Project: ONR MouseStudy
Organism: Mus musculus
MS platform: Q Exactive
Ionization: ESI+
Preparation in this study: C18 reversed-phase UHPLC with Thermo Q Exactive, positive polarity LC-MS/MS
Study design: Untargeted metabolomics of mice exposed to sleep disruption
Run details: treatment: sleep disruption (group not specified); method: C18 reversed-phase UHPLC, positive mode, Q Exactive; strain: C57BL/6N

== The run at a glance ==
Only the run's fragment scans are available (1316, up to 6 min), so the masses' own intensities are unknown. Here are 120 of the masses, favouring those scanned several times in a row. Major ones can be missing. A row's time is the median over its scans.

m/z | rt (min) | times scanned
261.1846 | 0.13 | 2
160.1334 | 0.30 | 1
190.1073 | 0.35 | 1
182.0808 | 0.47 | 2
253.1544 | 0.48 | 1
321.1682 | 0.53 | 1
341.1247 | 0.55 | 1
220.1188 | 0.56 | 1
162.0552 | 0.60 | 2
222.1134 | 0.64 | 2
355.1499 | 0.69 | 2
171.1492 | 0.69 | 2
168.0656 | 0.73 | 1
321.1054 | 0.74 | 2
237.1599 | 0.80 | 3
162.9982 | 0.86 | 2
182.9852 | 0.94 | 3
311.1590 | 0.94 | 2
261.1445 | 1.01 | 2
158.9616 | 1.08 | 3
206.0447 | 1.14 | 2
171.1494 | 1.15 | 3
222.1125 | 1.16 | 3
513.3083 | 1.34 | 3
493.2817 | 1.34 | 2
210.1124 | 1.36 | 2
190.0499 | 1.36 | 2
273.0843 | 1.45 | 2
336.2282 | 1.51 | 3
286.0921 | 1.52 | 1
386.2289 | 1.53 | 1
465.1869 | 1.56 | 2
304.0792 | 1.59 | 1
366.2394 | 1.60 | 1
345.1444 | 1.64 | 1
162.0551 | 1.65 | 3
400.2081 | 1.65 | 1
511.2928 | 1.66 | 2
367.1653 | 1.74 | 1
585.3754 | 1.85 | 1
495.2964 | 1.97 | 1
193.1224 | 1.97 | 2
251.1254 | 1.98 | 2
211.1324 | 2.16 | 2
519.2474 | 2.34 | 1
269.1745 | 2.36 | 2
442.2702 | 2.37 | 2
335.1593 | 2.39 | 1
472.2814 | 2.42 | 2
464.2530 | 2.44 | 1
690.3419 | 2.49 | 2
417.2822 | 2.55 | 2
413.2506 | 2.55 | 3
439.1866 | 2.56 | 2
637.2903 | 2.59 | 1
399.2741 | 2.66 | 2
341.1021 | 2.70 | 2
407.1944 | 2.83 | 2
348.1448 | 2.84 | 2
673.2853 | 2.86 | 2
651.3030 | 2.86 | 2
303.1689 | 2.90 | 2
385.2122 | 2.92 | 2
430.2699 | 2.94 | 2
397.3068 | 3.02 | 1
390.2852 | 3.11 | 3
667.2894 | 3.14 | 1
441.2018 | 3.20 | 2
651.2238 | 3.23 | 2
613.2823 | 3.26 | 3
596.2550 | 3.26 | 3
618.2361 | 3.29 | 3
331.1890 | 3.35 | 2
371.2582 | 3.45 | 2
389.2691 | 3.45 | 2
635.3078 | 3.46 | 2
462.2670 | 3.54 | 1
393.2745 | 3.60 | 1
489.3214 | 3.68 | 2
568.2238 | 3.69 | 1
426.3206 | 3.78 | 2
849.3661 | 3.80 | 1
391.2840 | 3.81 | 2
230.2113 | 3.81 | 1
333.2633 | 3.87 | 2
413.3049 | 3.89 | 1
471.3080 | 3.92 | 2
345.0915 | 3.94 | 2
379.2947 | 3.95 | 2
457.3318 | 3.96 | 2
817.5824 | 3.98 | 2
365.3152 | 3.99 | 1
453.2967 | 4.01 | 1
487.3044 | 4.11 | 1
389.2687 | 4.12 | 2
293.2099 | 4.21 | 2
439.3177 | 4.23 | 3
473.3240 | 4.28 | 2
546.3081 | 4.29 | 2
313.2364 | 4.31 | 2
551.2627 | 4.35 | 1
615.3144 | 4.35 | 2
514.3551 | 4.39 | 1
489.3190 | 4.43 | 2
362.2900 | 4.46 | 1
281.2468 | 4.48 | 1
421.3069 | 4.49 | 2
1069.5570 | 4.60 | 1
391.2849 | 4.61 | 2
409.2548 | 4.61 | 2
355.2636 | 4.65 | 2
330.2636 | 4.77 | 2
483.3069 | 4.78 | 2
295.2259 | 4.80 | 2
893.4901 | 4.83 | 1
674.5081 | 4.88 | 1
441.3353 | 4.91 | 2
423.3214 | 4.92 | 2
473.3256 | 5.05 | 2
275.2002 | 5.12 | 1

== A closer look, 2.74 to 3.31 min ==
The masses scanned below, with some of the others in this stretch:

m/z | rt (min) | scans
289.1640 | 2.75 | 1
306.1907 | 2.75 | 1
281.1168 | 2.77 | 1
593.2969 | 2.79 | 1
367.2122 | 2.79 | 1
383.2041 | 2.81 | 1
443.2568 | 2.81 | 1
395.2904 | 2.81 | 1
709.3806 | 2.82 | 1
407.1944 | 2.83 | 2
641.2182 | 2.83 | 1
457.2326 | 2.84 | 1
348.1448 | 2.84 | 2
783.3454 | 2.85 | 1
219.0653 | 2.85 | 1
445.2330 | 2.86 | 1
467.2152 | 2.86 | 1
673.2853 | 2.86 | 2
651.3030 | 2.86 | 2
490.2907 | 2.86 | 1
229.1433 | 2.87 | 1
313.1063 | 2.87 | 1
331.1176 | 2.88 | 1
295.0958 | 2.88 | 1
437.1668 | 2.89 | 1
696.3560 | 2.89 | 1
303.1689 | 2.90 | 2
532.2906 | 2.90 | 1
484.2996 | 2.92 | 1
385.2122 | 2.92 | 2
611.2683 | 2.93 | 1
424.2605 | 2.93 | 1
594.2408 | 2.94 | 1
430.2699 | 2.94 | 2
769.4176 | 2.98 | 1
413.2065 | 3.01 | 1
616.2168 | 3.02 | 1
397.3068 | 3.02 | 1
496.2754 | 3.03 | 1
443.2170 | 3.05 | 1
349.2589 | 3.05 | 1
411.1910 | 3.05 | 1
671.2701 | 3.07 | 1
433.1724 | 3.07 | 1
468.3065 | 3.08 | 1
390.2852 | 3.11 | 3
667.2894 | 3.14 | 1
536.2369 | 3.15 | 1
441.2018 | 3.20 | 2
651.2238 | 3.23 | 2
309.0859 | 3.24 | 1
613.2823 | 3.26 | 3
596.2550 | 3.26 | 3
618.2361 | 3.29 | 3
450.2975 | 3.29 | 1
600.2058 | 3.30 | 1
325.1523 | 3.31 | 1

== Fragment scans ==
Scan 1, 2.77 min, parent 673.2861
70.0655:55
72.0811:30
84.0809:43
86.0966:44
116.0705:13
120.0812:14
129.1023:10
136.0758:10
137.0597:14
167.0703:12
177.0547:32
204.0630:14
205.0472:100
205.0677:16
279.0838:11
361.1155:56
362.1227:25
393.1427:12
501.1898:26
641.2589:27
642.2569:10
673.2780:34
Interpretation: Ion C34H42N4NaO9+, likely [M+Na]+ of C34H42N4O9; structure open. Estimated probability 0.70.
Assigned peaks: 673.2780 C34H42N4NaO9+ precursor | 641.2589 C33H38N4NaO8+ (loss of CH4O) | 205.0677 C6H14NaO6+ | 205.0472 C9H10NaO4+ | 204.0630 C9H11NNaO3+ | 177.0547 C10H9O3+ | 167.0703 C9H11O3+ | 137.0597 C8H9O2+ | 136.0758 C8H10NO+ | 129.1023 C6H13N2O+ | 120.0812 C8H10N+ | 116.0705 C5H10NO2+ | 86.0966 C5H12N+ | 84.0809 C5H10N+ | 72.0811 C4H10N+ | 70.0655 C4H8N+

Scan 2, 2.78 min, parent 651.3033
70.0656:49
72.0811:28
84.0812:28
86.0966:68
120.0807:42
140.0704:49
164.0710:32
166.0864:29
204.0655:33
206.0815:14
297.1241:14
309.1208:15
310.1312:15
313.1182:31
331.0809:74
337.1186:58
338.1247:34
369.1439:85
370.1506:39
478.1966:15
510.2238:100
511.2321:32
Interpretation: Appears at about the same time as scan 1, and together they fit one molecule, C34H42N4O9, as [M+Na]+ there and [M+H]+ here. That would make the ion C34H43N4O9+.
Assigned peaks: 511.2321 C29H35O8+ | 510.2238 C27H32N3O7+ | 478.1966 C26H28N3O6+ | 370.1506 C17H24NO8+ | 369.1439 C20H21N2O5+ | 338.1247 C16H20NO7+ | 337.1186 C19H17N2O4+ | 313.1182 C17H17N2O4+ | 310.1312 C18H18N2O3+• | 297.1241 C17H17N2O3+ | 206.0815 C11H12NO3+ | 204.0655 C11H10NO3+ | 166.0864 C9H12NO2+ | 164.0710 C9H10NO2+ | 140.0704 C7H10NO2+ | 120.0807 C8H10N+ | 86.0966 C5H12N+ | 84.0812 C5H10N+ | 72.0811 C4H10N+ | 70.0656 C4H8N+

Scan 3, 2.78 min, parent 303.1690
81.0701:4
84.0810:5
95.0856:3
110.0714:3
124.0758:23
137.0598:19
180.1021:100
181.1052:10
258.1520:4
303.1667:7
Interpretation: Ion formula probably C17H23N2O3+. Estimated probability 0.53.
Assigned peaks: 180.1021 C10H14NO2+ | 137.0598 C8H9O2+ | 124.0758 C7H10NO+ | 84.0810 C5H10N+ | 81.0701 C6H9+

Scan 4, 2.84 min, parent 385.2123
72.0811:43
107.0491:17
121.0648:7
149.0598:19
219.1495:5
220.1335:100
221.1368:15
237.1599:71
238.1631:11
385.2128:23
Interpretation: Composition C22H29N2O4+; not identified further. Estimated probability 0.98.
Assigned peaks: 385.2128 C22H29N2O4+ precursor | 237.1599 C13H21N2O2+ | 220.1335 C13H18NO2+ | 219.1495 C13H19N2O+ | 149.0598 C9H9O2+ | 121.0648 C8H9O+ | 107.0491 C7H7O+ | 72.0811 C4H10N+

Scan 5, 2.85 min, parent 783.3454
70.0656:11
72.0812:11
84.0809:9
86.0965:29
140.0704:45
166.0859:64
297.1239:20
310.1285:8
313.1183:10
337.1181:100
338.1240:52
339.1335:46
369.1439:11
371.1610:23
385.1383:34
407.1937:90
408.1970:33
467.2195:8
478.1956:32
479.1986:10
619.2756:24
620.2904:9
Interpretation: Fragments with one fitting formula: 86.0965 C5H12N+, 84.0809 C5H10N+, 72.0812 C4H10N+, 70.0656 C4H8N+. Formula: undetermined. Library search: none.

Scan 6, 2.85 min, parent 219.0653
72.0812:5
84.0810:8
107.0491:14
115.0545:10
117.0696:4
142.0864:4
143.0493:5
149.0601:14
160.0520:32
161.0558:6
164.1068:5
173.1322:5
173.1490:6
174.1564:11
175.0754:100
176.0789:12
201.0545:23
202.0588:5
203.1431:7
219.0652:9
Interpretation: Ion C12H11O4+, likely [M+H]+ of C12H10O4; structure open. Estimated probability 0.94.
Assigned peaks: 219.0652 C12H11O4+ precursor | 201.0545 C12H9O3+ (loss of H2O) | 175.0754 C11H11O2+ (loss of CO2) | 160.0520 C10H8O2+• | 149.0601 C9H9O2+ (loss of C3H2O2) | 143.0493 C10H7O+ (loss of C2H4O3) | 117.0696 C9H9+ | 115.0545 C9H7+ | 107.0491 C7H7O+
Candidates for C12H10O4 [M+H]+, with the chance of each: COc1cc(C(=O)O)cc2cccc(O)c12: 0.09 | 6-hydroxy-4-methoxynaphthalene-2-carboxylic acid, COc1cc(C(=O)O)cc2ccc(O)cc12: 0.03 | not listed: 0.88

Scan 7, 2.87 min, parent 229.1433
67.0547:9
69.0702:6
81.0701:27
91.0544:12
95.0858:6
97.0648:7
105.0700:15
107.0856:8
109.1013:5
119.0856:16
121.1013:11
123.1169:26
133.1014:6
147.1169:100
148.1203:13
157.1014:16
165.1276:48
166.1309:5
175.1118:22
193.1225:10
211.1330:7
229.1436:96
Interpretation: Tentative: FA 12:2;O2 (C12H20O4, [M+H]+).
Assigned peaks: 229.1436 C12H21O4+ precursor | 193.1225 C12H17O2+ (loss of 2 H2O) | 175.1118 C12H15O+ (loss of 3 H2O) | 165.1276 C11H17O+ (loss of CH2O2 + H2O) | 157.1014 C12H13+ | 147.1169 C11H15+ | 133.1014 C10H13+ | 123.1169 C9H15+ | 121.1013 C9H13+ | 119.0856 C9H11+ | 109.1013 C8H13+ | 107.0856 C8H11+ | 105.0700 C8H9+ | 97.0648 C6H9O+ | 95.0858 C7H11+ | 91.0544 C7H7+ | 81.0701 C6H9+ | 69.0702 C5H9+ | 67.0547 C5H7+

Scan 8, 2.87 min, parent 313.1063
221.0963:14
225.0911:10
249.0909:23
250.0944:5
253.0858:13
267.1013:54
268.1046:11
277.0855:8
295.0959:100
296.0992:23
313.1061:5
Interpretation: Ion C18H17O5+, likely [M+H]+ of C18H16O5; structure open. Estimated probability 0.90.
Assigned peaks: 313.1061 C18H17O5+ precursor | 295.0959 C18H15O4+ (loss of H2O) | 277.0855 C18H13O3+ (loss of 2 H2O) | 267.1013 C17H15O3+ (loss of CH2O2) | 253.0858 C16H13O3+ (loss of C2H4O2) | 249.0909 C17H13O2+ (loss of CH2O2 + H2O) | 225.0911 C15H13O2+ (loss of C3H4O3) | 221.0963 C16H13O+ (loss of C2H4O4)

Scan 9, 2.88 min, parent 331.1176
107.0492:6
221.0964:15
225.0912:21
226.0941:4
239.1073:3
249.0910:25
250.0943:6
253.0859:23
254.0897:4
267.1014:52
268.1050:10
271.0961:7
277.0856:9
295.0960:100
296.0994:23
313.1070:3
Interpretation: Ion C18H19O6+, likely [M+H]+ of C18H18O6; structure open. Estimated probability 0.90.
Assigned peaks: 295.0960 C18H15O4+ (loss of 2 H2O) | 277.0856 C18H13O3+ (loss of 3 H2O) | 271.0961 C16H15O4+ (loss of C2H4O2) | 267.1014 C17H15O3+ (loss of CH2O2 + H2O) | 253.0859 C16H13O3+ (loss of C2H6O3) | 249.0910 C17H13O2+ | 225.0912 C15H13O2+ | 221.0964 C16H13O+ | 107.0492 C7H7O+
Candidates for C18H18O6 [M+H]+, with the chance of each: O=C(O)CCc1ccc(O)c(-c2cc(CCC(=O)O)ccc2O)c1: 0.26 | O=C(O)CCc1ccc(Oc2cc(CCC(=O)O)ccc2O)cc1: 0.08 | not listed: 0.66

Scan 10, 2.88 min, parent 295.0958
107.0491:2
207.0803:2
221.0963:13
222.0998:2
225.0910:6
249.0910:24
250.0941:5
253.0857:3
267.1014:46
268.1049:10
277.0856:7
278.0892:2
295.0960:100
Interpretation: Elutes with scan 8, and the two masses fit one molecule, C18H16O5, as [M+H]+ there and [M+H-H2O]+ here. The ion is then C18H15O4+.
Assigned peaks: 295.0960 C18H15O4+ precursor | 277.0856 C18H13O3+ (loss of H2O) | 267.1014 C17H15O3+ (loss of CO) | 253.0857 C16H13O3+ (loss of C2H2O) | 249.0910 C17H13O2+ (loss of CH2O2) | 225.0910 C15H13O2+ (loss of C3H2O2) | 221.0963 C16H13O+ (loss of C2H2O3) | 207.0803 C15H11O+ (loss of C3H4O3) | 107.0491 C7H7O+

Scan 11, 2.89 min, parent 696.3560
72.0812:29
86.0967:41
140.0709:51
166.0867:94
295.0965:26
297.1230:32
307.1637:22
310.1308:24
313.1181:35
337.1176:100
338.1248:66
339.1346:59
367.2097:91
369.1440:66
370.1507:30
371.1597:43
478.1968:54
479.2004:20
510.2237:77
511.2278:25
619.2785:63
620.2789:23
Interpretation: Fragments with one fitting formula: 140.0709 C7H10NO2+, 86.0967 C5H12N+, 72.0812 C4H10N+. Formula: undetermined. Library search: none.

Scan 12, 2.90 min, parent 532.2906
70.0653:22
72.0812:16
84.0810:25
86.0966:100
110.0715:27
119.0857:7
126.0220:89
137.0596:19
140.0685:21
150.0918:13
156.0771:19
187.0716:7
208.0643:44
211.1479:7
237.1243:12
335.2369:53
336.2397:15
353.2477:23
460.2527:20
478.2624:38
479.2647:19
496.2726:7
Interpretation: Ion C26H46NO8S+, likely [M+H]+ of C26H45NO8S; structure open. Estimated probability 0.89.
Assigned peaks: 496.2726 C26H42NO6S+ (loss of 2 H2O) | 478.2624 C26H40NO5S+ (loss of 3 H2O) | 460.2527 C26H38NO4S+ | 353.2477 C24H33O2+ | 335.2369 C24H31O+ | 211.1479 C16H19+ | 208.0643 C7H14NO4S+ | 150.0918 C9H12NO+ | 137.0596 C8H9O2+ | 126.0220 C2H8NO3S+ | 119.0857 C9H11+ | 86.0966 C5H12N+ | 84.0810 C5H10N+ | 72.0812 C4H10N+ | 70.0653 C4H8N+
Candidates for C26H45NO8S [M+H]+, with the chance of each: CC(CCC(=O)NCCS(=O)(=O)O)C1CCC2(O)C3C(O)CC4CC(O)CC(O)C4(C)C3CCC12C: 0.04 | CC(CCC(=O)NCCS(=O)(=O)O)C1CCC2C3C(O)C(O)C4CC(O)CCC4(C)C3CC(O)C12C (in silico): 0.03 | CC(CCC(=O)NCCS(=O)(=O)O)C1C(O)CC2C3C(O)C(O)C4CC(O)CCC4(C)C3CCC21C (in silico): 0.03 | not listed: 0.90

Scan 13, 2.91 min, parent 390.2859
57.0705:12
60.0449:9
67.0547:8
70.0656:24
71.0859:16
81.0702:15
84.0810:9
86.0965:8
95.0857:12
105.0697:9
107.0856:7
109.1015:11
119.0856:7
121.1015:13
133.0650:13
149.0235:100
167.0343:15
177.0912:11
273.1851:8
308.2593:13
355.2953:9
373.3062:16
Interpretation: Ion formula probably C20H40NO6+. This scan alone may not settle the call. Estimated probability 0.73.
Assigned peaks: 308.2593 C19H34NO2+ | 273.1851 C18H25O2+ | 177.0912 C11H13O2+ | 167.0343 C8H7O4+ | 149.0235 C8H5O3+ | 133.0650 C9H9O+ | 121.1015 C9H13+ | 119.0856 C9H11+ | 109.1015 C8H13+ | 107.0856 C8H11+ | 105.0697 C8H9+ | 95.0857 C7H11+ | 81.0702 C6H9+ | 71.0859 C5H11+ | 67.0547 C5H7+ | 57.0705 C4H9+

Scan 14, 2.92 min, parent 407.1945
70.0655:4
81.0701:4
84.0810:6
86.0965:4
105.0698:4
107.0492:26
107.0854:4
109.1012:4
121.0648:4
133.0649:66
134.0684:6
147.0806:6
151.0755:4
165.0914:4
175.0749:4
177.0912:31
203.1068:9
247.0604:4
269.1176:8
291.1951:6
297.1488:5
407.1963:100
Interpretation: Ion C22H28N2NaO4+, likely [M+Na]+ of C22H28N2O4; structure open. This ion alone may not settle the call. Estimated probability 0.81.
Assigned peaks: 407.1963 C22H28N2NaO4+ precursor | 297.1488 C19H21O3+ | 291.1951 C18H27O3+ | 269.1176 C17H17O3+ | 203.1068 C13H15O2+ | 177.0912 C11H13O2+ | 175.0749 C11H11O2+ | 165.0914 C10H13O2+ | 151.0755 C9H11O2+ | 147.0806 C10H11O+ | 133.0649 C9H9O+ | 121.0648 C8H9O+ | 109.1012 C8H13+ | 107.0854 C8H11+ | 107.0492 C7H7O+ | 105.0698 C8H9+ | 86.0965 C5H12N+ | 84.0810 C5H10N+ | 81.0701 C6H9+ | 70.0655 C4H8N+

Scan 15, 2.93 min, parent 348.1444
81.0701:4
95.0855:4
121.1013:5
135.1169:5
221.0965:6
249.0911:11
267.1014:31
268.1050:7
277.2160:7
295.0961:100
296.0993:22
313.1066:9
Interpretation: Comes out with scan 9, and together they fit one molecule, C18H18O6, as [M+H]+ there and [M+NH4]+ here. The ion is then C18H22NO6+.
Assigned peaks: 313.1066 C18H17O5+ (loss of H2O + NH3) | 295.0961 C18H15O4+ (loss of 2 H2O + NH3) | 267.1014 C17H15O3+ | 249.0911 C17H13O2+ | 221.0965 C16H13O+ | 135.1169 C10H15+ | 121.1013 C9H13+
Candidates for C18H18O6 [M+NH4]+, with the chance of each: O=C(O)CCc1ccc(O)c(-c2cc(CCC(=O)O)ccc2O)c1: 0.21 | 2,2-bis(3-hydroxyphenyl)hexanedioic acid, O=C(O)CCCC(C(=O)O)(c1cccc(O)c1)c1cccc(O)c1: 0.05 | not listed: 0.74

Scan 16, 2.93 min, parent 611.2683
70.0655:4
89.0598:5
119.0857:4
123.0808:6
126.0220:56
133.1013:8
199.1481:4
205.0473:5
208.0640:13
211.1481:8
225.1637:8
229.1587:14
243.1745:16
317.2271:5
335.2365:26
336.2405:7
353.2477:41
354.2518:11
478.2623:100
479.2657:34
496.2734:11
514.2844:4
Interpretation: Ion C26H47N2O10S2+, likely [M+NH4]+ of C26H43NO10S2; structure open. Estimated probability 0.95.
Assigned peaks: 514.2844 C26H44NO7S+ (loss of H3NO3S) | 496.2734 C23H46NO6S2+ | 478.2623 C22H40NO10+ | 243.1745 C17H23O+ | 229.1587 C16H21O+ | 225.1637 C17H21+ | 211.1481 C16H19+ | 208.0640 C7H14NO4S+ | 205.0473 C7H13N2OS2+ | 199.1481 C15H19+ | 133.1013 C10H13+ | 126.0220 C2H8NO3S+ | 123.0808 C8H11O+ | 119.0857 C9H11+ | 89.0598 C4H9O2+ | 70.0655 C4H8N+
Candidates for C26H43NO10S2 [M+NH4]+, with the chance of each: Taurocholenate sulfate, CC(C=CC(=O)NCCS(=O)(=O)O)C1CCC2C3C(O)CC4CC(OS(=O)(=O)O)CCC4(C)C3CC(O)C12C: 0.10 | CC(CCC(=O)NCCS(=O)(=O)O)C1CCC2C3C(OS(=O)(=O)O)CC4CC(=O)CCC4(C)C3CC(O)C12C (in silico): 0.07 | CC(CCC(=O)NCCS(=O)(=O)O)C1CCC2C3C(O)CC4CC(=O)CCC4(C)C3CC(OS(=O)(=O)O)C12C (in silico): 0.04 | not listed: 0.79

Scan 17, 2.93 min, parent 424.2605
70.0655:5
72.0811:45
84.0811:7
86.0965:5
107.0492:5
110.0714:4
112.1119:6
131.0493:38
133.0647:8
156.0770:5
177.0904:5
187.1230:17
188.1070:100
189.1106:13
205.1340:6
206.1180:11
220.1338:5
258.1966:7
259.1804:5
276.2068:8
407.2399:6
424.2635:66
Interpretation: Fragments with one fitting formula: 112.1119 C7H14N+, 86.0965 C5H12N+, 84.0811 C5H10N+, 72.0811 C4H10N+, 70.0655 C4H8N+. Formula: undetermined. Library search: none.

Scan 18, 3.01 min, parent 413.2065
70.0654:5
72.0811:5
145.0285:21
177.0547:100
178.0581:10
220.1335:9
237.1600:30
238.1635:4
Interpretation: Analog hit: Diferuloyl putrescine | COc1cc(C=CC(=O)NCCCCNC(=O)C=Cc2ccc(O)c(OC)c2)ccc1O | [M+H]+ | delta -27.9949 | -CO. That gives C23H28N2O5 ([M+H]+). The formula is firmer than the structure.
Assigned peaks: 237.1600 C13H21N2O2+ | 220.1335 C13H18NO2+ | 177.0547 C10H9O3+ | 145.0285 C9H5O2+

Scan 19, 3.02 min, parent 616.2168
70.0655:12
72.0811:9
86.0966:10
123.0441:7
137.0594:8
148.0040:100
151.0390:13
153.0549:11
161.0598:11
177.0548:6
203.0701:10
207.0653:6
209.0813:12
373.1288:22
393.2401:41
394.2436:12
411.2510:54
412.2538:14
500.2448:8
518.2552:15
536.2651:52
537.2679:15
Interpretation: Ion C26H43NNaO10S2+, likely [M+Na]+ of C26H43NO10S2; structure open. Estimated probability 0.94.
Assigned peaks: 536.2651 C26H43NNaO7S+ (loss of SO3) | 518.2552 C26H41NNaO6S+ (loss of H2O4S) | 500.2448 C22H39NNaO10+ | 411.2510 C24H36NaO4+ | 209.0813 C11H13O4+ | 207.0653 C11H11O4+ | 203.0701 C12H11O3+ | 177.0548 C10H9O3+ | 161.0598 C10H9O2+ | 153.0549 C8H9O3+ | 151.0390 C8H7O3+ | 148.0040 C2H7NNaO3S+ | 137.0594 C8H9O2+ | 123.0441 C7H7O2+ | 86.0966 C5H12N+ | 72.0811 C4H10N+ | 70.0655 C4H8N+
Candidates for C26H43NO10S2 [M+Na]+, with the chance of each: CC(CCC(=O)NCCS(=O)(=O)O)C1CCC2C3C(=O)CC4CC(OS(=O)(=O)O)CCC4(C)C3CC(O)C12C (in silico): 0.07 | CC(CCC(=O)NCCS(=O)(=O)O)C1CCC2C3C(OS(=O)(=O)O)CC4CC(=O)CCC4(C)C3CC(O)C12C (in silico): 0.04 | not listed: 0.89

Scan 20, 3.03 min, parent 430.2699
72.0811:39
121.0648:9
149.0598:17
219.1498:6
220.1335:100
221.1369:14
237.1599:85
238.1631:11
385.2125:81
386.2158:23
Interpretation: Precursor loses C2H7N to 385.2125. Ranked ion formulas (unconfirmed): C24H36N3O4+, score 0.54. Top candidate: [M+H]+ of C24H35N3O4. Assuming C24H36N3O4+: peaks explained: 385.2125 C22H29N2O4+, 237.1599 C13H21N2O2+, 220.1335 C13H18NO2+, 219.1498 C13H19N2O+, 149.0598 C9H9O2+, 121.0648 C8H9O+, 72.0811 C4H10N+. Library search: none.

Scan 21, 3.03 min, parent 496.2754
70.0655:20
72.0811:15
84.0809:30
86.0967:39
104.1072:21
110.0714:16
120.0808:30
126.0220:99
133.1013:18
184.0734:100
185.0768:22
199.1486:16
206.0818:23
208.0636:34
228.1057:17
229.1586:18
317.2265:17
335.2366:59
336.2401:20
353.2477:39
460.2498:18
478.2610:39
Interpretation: C26H41NO6S, [M+H]+: C(CS(=O)(=O)O)NC(=O)CCC(C)C1CCC2C3C=CC4CC(=O)CCC4(C)C3CC(O)C12C or an isomer (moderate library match).
Assigned peaks: 478.2610 C26H40NO5S+ (loss of H2O) | 460.2498 C26H38NO4S+ (loss of 2 H2O) | 353.2477 C24H33O2+ | 335.2366 C24H31O+ | 317.2265 C24H29+ | 229.1586 C16H21O+ | 208.0636 C7H14NO4S+ | 199.1486 C15H19+ | 133.1013 C10H13+ | 126.0220 C2H8NO3S+ | 86.0967 C5H12N+ | 70.0655 C4H8N+

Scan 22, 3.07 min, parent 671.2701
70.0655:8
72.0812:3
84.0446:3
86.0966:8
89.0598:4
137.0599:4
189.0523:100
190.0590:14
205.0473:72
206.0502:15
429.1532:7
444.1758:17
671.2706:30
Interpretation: Fragments with one fitting formula: 86.0966 C5H12N+, 70.0655 C4H8N+. Formula: undetermined. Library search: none.

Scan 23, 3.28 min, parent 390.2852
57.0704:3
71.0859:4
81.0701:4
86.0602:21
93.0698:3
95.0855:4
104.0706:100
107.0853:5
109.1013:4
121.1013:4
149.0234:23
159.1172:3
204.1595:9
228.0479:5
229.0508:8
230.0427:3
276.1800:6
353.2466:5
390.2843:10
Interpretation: Ranked ion formulas (unconfirmed): C20H40NO6+, score 0.66. Assuming C20H40NO6+: assigned ions: 276.1800 C13H26NO5+, 204.1595 C10H22NO3+, 149.0234 C8H5O3+, 107.0853 C8H11+, 95.0855 C7H11+. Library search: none.

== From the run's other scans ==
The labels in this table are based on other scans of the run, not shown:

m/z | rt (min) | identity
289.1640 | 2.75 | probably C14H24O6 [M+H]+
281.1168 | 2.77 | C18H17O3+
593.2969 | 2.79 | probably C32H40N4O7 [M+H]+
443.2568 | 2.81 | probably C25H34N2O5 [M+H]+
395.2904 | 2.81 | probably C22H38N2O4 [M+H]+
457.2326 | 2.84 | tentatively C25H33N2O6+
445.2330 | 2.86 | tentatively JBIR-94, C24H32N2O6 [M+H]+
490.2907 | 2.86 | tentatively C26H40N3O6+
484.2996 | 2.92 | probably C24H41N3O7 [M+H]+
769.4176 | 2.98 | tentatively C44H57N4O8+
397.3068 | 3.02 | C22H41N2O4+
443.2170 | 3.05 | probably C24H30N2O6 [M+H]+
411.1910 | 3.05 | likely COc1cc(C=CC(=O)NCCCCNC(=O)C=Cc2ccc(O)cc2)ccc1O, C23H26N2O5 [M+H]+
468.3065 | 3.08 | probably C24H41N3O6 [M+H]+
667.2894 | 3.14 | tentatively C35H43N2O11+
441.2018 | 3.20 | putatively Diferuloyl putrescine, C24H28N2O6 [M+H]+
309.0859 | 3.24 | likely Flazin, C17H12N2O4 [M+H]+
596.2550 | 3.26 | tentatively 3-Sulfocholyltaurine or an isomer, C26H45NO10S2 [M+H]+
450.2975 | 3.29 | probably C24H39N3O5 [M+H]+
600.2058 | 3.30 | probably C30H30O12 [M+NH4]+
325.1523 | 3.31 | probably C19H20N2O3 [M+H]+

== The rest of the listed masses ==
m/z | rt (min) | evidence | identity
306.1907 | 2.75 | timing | probably [M+NH4]+ of the molecule that gives 289.1640 (C14H24O6)
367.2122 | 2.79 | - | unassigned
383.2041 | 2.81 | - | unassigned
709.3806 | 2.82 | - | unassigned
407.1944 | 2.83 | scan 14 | probably C22H28N2O4 [M+Na]+
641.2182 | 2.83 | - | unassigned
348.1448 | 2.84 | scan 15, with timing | probably [M+NH4]+ of the molecule that gives 331.1176 (C18H18O6)
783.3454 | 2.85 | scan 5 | unassigned
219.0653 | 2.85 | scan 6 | probably C12H10O4 [M+H]+
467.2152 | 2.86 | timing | probably [M+Na]+ of the molecule that gives 445.2330 (tentatively JBIR-94)
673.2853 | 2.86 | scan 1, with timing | probably [M+Na]+ of the molecule that gives 651.3030 (C34H42N4O9)
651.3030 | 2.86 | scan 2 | probably C34H42N4O9 [M+H]+
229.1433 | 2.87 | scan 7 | tentatively FA 12:2;O2 or an isomer, C12H20O4 [M+H]+
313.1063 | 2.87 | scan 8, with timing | probably [M+H-H2O]+ of the molecule that gives 331.1176 (C18H18O6)
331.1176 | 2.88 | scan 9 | probably C18H18O6 [M+H]+
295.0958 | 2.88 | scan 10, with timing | probably [M+H-2H2O]+ of the molecule that gives 331.1176 (C18H18O6)
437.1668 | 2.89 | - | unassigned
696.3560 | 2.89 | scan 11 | unassigned
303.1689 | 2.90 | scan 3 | tentatively C17H23N2O3+
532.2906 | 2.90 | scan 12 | probably C26H45NO8S [M+H]+
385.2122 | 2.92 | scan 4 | C22H29N2O4+
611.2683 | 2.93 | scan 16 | probably C26H43NO10S2 [M+NH4]+
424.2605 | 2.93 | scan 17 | unassigned
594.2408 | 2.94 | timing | probably [M+H]+ of the molecule that gives 611.2683 (C26H43NO10S2)
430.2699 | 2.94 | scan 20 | unassigned
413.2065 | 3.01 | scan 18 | probably C23H28N2O5 [M+H]+
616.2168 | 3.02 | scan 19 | probably C26H43NO10S2 [M+Na]+
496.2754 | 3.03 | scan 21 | tentatively CC(CCC(=O)NCCS(=O)(=O)O)C1CCC2C3C=CC4CC(=O)CCC4(C)C3CC(O)C12C or an isomer, C26H41NO6S [M+H]+
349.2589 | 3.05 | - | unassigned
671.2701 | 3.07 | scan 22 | unassigned
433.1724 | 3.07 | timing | probably [M+Na]+ of the molecule that gives 411.1910 (C23H26N2O5)
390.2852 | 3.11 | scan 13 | tentatively C20H40NO6+
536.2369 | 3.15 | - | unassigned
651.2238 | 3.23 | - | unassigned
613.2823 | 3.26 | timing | probably [M+NH4]+ of the molecule that gives 596.2550 (tentatively 3-Sulfocholyltaurine or an isomer)
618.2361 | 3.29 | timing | probably [M+Na]+ of the molecule that gives 596.2550 (tentatively 3-Sulfocholyltaurine or an isomer)

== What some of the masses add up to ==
- At 2.75 min, 2 masses probably come from one molecule, C14H24O6: 289.1640 [M+H]+ and 306.1907 [M+NH4]+.
- At 2.86 min, 2 masses probably come from one molecule, tentatively JBIR-94 (C24H32N2O6): 445.2330 [M+H]+ and 467.2152 [M+Na]+.
- At 2.86 min, 2 masses probably come from one molecule, C34H42N4O9: 651.3030 [M+H]+ and 673.2853 [M+Na]+.
- At 2.88 min, 4 masses probably come from one molecule, C18H18O6: 331.1176 [M+H]+, 348.1448 [M+NH4]+, 313.1063 [M+H-H2O]+ and 295.0958 [M+H-2H2O]+.
- At 2.93 min, 2 masses probably come from one molecule, C26H43NO10S2: 611.2683 [M+NH4]+ and 594.2408 [M+H]+.
- At 3.05 min, 2 masses probably come from one molecule, likely COc1cc(C=CC(=O)NCCCCNC(=O)C=Cc2ccc(O)cc2)ccc1O (C23H26N2O5): 411.1910 [M+H]+ and 433.1724 [M+Na]+.
- At 3.26 min, 3 masses probably come from one molecule, tentatively 3-Sulfocholyltaurine or an isomer (C26H45NO10S2): 596.2550 [M+H]+, 618.2361 [M+Na]+ and 613.2823 [M+NH4]+.